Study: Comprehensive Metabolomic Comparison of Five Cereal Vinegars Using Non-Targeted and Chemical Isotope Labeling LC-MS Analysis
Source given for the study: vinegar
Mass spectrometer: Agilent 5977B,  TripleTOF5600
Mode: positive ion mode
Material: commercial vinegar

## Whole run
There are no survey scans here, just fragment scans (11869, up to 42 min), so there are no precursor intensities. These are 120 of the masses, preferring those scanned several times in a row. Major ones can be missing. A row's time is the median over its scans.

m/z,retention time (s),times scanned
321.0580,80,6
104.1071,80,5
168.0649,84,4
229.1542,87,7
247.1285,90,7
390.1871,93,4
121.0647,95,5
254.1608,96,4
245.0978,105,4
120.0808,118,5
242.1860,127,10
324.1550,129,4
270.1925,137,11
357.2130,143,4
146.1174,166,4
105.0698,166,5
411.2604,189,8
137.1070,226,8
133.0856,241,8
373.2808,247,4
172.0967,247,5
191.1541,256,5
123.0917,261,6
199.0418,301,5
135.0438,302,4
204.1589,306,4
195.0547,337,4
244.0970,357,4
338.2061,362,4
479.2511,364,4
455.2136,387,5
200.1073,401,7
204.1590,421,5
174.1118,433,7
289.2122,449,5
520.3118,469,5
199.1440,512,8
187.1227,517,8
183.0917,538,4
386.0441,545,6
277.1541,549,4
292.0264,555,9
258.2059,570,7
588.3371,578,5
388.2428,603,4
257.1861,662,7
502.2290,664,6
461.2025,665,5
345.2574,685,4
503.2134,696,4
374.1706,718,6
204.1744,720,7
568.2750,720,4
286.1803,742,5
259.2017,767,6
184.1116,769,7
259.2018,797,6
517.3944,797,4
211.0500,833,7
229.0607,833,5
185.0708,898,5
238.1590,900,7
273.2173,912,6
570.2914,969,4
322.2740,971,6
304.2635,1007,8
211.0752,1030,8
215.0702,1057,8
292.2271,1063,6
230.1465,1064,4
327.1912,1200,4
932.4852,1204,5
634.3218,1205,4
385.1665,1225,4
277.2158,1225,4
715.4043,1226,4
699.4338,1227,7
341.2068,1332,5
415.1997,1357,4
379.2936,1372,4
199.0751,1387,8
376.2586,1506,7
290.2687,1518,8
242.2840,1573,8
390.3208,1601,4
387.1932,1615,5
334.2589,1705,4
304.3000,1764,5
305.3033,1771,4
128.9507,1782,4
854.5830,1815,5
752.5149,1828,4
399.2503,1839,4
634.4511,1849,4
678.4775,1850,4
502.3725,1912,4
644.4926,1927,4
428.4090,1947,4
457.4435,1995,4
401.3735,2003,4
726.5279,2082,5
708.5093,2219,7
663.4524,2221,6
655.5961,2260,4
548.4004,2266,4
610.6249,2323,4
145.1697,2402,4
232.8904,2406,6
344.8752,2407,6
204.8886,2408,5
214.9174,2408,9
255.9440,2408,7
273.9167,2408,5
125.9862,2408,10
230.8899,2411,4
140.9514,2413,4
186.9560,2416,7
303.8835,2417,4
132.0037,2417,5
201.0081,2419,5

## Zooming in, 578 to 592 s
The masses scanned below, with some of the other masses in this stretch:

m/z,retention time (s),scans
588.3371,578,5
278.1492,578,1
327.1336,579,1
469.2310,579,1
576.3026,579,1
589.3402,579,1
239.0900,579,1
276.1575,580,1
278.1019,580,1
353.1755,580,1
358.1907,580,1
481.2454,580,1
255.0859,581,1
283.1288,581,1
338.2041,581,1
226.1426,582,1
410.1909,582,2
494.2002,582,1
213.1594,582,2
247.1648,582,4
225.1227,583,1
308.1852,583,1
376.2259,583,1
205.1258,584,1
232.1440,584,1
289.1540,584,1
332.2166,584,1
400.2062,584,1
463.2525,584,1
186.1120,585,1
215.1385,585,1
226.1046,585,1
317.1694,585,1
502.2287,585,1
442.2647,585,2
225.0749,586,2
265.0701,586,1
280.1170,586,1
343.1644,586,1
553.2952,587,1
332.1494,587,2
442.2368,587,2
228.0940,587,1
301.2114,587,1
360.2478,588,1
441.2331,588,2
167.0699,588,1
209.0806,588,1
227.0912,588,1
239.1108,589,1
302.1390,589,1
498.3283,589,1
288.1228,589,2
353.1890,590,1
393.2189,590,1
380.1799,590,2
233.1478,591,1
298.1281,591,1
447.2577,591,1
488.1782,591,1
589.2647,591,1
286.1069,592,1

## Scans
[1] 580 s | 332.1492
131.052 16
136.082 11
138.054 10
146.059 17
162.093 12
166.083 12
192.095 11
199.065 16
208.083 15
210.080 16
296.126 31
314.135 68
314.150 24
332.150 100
Ion formula probably C18H22NO5+.

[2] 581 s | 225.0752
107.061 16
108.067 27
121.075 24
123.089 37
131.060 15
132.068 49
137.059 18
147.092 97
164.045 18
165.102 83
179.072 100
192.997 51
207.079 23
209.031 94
Low-mass fragments fit 131.060 C8H7N2+.

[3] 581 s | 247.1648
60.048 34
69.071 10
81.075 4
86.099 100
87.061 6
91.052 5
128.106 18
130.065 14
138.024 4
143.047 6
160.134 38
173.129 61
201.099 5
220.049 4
Low-mass fragments fit 69.071 C5H9+.

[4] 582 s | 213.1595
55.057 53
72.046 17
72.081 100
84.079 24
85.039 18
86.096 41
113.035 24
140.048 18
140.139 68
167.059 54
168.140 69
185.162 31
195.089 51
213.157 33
Composition C11H21N2O2+; not identified further.

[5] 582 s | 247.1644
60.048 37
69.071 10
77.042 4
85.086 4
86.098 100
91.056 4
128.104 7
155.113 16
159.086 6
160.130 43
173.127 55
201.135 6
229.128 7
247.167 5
Low-mass fragments fit 86.098 C5H12N+, 69.071 C5H9+.

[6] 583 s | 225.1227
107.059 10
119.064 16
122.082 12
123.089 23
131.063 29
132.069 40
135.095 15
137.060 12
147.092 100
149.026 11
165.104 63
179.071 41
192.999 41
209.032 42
Ion formula probably C11H17N2O3+. This spectrum alone may not be enough to confirm it. Much of the strong signal is not assigned to this ion.

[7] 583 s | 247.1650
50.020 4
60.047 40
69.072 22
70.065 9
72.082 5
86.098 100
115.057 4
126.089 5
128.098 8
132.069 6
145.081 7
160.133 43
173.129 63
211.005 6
Low-mass fragments fit 86.098 C5H12N+, 70.065 C4H8N+. Tentative formulas, best first: C11H23N2O4+, score 0.39.

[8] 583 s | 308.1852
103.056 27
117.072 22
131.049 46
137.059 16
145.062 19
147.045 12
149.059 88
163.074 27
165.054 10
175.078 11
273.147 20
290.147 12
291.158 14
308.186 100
Composition C17H26NO4+; not identified further.
Fragment ions: 308.186 C17H26NO4+ precursor; 291.158 C17H23O4+ (NH3 lost); 273.147 C17H21O3+ (H2O + NH3 lost); 165.054 C9H9O3+ (C8H17NO lost); 163.074 C10H11O2+ (C7H15NO2 lost); 149.059 C9H9O2+ (C8H17NO2 lost); 147.045 C9H7O2+ (C8H19NO2 lost); 137.059 C8H9O2+ (C9H17NO2 lost); 131.049 C9H7O+ (C8H19NO3 lost)

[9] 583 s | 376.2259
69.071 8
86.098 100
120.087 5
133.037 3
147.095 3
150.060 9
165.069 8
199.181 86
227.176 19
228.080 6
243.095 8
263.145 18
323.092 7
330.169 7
Composition C17H34N3O4S+; not identified further.
Fragment ions: 227.176 C12H23N2O2+ (C5H11NO2S lost); 199.181 C11H23N2O+ (C6H11NO3S lost); 150.060 C5H12NO2S+

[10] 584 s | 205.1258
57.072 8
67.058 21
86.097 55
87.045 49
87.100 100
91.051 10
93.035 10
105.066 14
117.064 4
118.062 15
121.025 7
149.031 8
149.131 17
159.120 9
Composition C9H18NO4+; not identified further. The selected precursor is its M+1 isotope peak.

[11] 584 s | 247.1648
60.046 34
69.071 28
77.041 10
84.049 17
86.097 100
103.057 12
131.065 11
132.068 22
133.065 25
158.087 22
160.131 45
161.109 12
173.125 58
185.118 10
Low-mass fragments fit 86.097 C5H12N+.

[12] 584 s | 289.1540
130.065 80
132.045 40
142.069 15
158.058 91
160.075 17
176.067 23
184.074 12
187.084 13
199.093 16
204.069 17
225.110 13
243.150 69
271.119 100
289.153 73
Likely formula C16H20N2O3 ([M+H]+, ion C16H21N2O3+).
Fragment ions: 289.153 C16H21N2O3+ precursor; 243.150 C15H19N2O+ (CH2O2 lost); 160.075 C10H10NO+ (C6H11NO2 lost); 132.045 C8H6NO+ (C8H15NO2 lost); 130.065 C9H8N+ (C7H13NO3 lost)

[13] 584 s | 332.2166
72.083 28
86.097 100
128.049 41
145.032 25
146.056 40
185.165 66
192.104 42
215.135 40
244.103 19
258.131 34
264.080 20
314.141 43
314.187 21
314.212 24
Ion formula probably C15H30N3O5+.

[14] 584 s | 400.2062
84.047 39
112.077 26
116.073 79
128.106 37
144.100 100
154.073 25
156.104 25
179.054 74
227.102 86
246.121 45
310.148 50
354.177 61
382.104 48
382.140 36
Not annotated.

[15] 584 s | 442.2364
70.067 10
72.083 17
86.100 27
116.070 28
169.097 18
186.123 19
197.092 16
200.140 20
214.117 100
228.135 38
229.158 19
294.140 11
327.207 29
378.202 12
Likely formula C20H32N4O7 ([M+H]+, ion C20H33N4O7+). The selected precursor is its M+1 isotope peak.

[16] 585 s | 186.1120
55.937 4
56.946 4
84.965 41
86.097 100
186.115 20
Likely formula C9H15NO3 ([M+H]+, ion C9H16NO3+).
Fragment ions: 86.097 C5H12N+ (C4H4O3 lost)

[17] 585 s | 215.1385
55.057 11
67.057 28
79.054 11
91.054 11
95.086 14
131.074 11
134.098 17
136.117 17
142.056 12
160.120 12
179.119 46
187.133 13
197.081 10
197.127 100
Composition C10H19N2O3+; not identified further.

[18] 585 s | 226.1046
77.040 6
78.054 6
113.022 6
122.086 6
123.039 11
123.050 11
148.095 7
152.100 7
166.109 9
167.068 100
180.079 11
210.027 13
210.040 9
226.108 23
Ion formula probably C9H17NNaO4+.
Fragment ions: 226.108 C9H17NNaO4+ precursor; 167.068 C7H12NaO3+ (C2H5NO lost); 113.022 C3H6NaO3+ (C6H11NO lost)

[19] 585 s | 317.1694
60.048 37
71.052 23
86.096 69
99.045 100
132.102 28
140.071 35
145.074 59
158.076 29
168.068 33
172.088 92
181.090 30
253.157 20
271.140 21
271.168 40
Tentative formulas, best first: C14H25N2O6+, score 0.78. The first would be C14H24N2O6 as [M+H]+. Assuming C14H25N2O6+: fragments: 271.168 C13H23N2O4+, 253.157 C13H21N2O3+, 140.071 C7H10NO2+, 132.102 C6H14NO2+, 99.045 C5H7O2+, 86.096 C5H12N+.

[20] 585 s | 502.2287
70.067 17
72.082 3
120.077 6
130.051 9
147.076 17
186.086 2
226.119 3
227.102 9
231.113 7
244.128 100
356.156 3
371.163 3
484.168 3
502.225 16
[M+H]+ of C24H31N5O7; probably NC(=O)CCC(NC(=O)C1CCCN1C(=O)C(Cc1ccccc1)NC(=O)C1CCC(=O)N1)C(=O)O or a near isomer. Class: Polypeptides.
Fragment ions: 502.225 C24H32N5O7+ precursor; 244.128 C10H18N3O4+; 231.113 C13H15N2O2+; 227.102 C10H15N2O4+; 147.076 C5H11N2O3+; 130.051 C5H8NO3+; 120.077 C3H10N3O2+

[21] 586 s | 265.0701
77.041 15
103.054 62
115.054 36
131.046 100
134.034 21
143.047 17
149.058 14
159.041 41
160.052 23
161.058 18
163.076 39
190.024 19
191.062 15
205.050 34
Neutral losses: C2H4O2 to 205.050. Low-mass fragments fit 115.054 C9H7+, 103.054 C8H7+.

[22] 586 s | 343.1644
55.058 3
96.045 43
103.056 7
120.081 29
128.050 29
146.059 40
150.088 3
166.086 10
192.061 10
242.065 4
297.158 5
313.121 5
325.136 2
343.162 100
Likely formula C19H22N2O4 ([M+H]+, ion C19H23N2O4+). Class: Carboxylic acids and derivatives.
Fragment ions: 343.162 C19H23N2O4+ precursor; 297.158 C18H21N2O2+ (CH2O2 lost); 166.086 C9H12NO2+ (C10H11NO2 lost); 146.059 C9H8NO+ (C10H15NO3 lost); 128.050 C9H6N+; 120.081 C8H10N+; 96.045 C5H6NO+

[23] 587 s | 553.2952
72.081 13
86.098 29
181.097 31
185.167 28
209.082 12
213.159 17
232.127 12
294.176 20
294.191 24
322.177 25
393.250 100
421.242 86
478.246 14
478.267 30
Neutral losses: C2H5NO2 to 478.267. Low-mass fragments fit 86.098 C5H12N+, 72.081 C4H10N+.

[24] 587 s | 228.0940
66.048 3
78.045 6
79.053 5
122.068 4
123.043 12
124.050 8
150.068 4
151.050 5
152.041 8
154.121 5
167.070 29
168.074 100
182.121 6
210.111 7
Composition C11H15O5+; not identified further. The selected precursor is its M+1 isotope peak.

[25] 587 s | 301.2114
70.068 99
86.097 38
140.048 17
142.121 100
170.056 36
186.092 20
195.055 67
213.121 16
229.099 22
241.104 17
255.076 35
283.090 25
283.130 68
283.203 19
Ion formula probably C15H29N2O4+. Much of the strong signal is not assigned to this ion.

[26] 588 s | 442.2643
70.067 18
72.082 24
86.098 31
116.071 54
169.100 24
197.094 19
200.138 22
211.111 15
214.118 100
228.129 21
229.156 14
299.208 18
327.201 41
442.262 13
Likely formula C20H35N5O6 ([M+H]+, ion C20H36N5O6+).
Fragment ions: 442.262 C20H36N5O6+ precursor; 327.201 C15H27N4O4+ (C5H9NO2 lost); 299.208 C14H27N4O3+ (C6H9NO3 lost); 229.156 C11H21N2O3+; 228.129 C5H18N5O5+; 214.118 C9H16N3O3+; 200.138 C9H18N3O2+; 116.071 C5H10NO2+

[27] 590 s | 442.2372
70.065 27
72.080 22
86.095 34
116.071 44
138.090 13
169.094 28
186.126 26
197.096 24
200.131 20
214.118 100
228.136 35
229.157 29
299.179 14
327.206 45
Likely formula C20H32N4O7 ([M+H]+, ion C20H33N4O7+). The selected precursor is its M+1 isotope peak.

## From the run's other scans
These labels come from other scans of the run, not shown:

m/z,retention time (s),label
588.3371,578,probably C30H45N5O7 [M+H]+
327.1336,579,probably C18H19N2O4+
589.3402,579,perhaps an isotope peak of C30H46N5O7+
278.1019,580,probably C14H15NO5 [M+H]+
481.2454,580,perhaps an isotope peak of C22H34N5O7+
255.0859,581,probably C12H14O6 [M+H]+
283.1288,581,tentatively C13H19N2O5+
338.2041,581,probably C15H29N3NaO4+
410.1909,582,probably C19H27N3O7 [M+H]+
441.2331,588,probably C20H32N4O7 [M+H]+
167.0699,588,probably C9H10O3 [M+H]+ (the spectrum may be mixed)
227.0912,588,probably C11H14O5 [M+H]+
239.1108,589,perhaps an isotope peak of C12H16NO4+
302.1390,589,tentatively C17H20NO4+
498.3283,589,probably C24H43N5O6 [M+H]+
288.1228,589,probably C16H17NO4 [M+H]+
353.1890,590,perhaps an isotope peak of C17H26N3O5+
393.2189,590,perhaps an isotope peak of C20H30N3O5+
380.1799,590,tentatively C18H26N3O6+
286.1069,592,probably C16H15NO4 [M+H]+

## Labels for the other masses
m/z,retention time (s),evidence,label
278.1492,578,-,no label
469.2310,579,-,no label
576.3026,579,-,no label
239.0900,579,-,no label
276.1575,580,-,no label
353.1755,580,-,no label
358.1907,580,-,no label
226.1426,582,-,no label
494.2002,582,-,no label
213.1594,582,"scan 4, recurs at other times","probably C11H21N2O2+ (perhaps background, or a peak's tail)"
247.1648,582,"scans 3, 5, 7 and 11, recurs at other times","no label (perhaps background, or a peak's tail)"
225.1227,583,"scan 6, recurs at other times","tentatively C11H17N2O3+ (the spectrum may be mixed) (perhaps background, or a peak's tail)"
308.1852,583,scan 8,C17H26NO4+
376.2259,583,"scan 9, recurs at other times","C17H34N3O4S+ (perhaps background, or a peak's tail)"
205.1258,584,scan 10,perhaps an isotope peak of C9H18NO4+
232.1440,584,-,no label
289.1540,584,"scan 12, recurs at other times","probably C16H20N2O3 [M+H]+ (perhaps background, or a peak's tail)"
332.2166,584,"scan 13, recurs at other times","tentatively C15H30N3O5+ (perhaps background, or a peak's tail)"
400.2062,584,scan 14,no label
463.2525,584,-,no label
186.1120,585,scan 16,probably C9H15NO3 [M+H]+
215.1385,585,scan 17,probably C10H19N2O3+
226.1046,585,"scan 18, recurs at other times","tentatively C9H17NNaO4+ (perhaps background, or a peak's tail)"
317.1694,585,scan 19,no label
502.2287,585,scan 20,"likely NC(=O)CCC(NC(=O)C1CCCN1C(=O)C(Cc1ccccc1)NC(=O)C1CCC(=O)N1)C(=O)O or an isomer, C24H31N5O7 [M+H]+"
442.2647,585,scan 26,probably C20H35N5O6 [M+H]+
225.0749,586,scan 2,no label
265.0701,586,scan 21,no label
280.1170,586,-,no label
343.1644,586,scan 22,probably C19H22N2O4 [M+H]+
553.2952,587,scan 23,no label
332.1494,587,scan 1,tentatively C18H22NO5+
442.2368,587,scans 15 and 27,perhaps an isotope peak of C20H33N4O7+
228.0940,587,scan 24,perhaps an isotope peak of C11H15O5+
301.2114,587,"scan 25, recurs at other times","tentatively C15H29N2O4+ (the spectrum may be mixed) (perhaps background, or a peak's tail)"
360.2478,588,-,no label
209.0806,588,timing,probably [M+H-H2O]+ of the molecule that gives 227.0912 (C11H14O5)
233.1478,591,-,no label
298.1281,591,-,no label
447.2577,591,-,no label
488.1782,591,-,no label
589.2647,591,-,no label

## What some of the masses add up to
- At 588 s, 2 masses probably come from one molecule, C11H14O5: 227.0912 [M+H]+ and 209.0806 [M+H-H2O]+.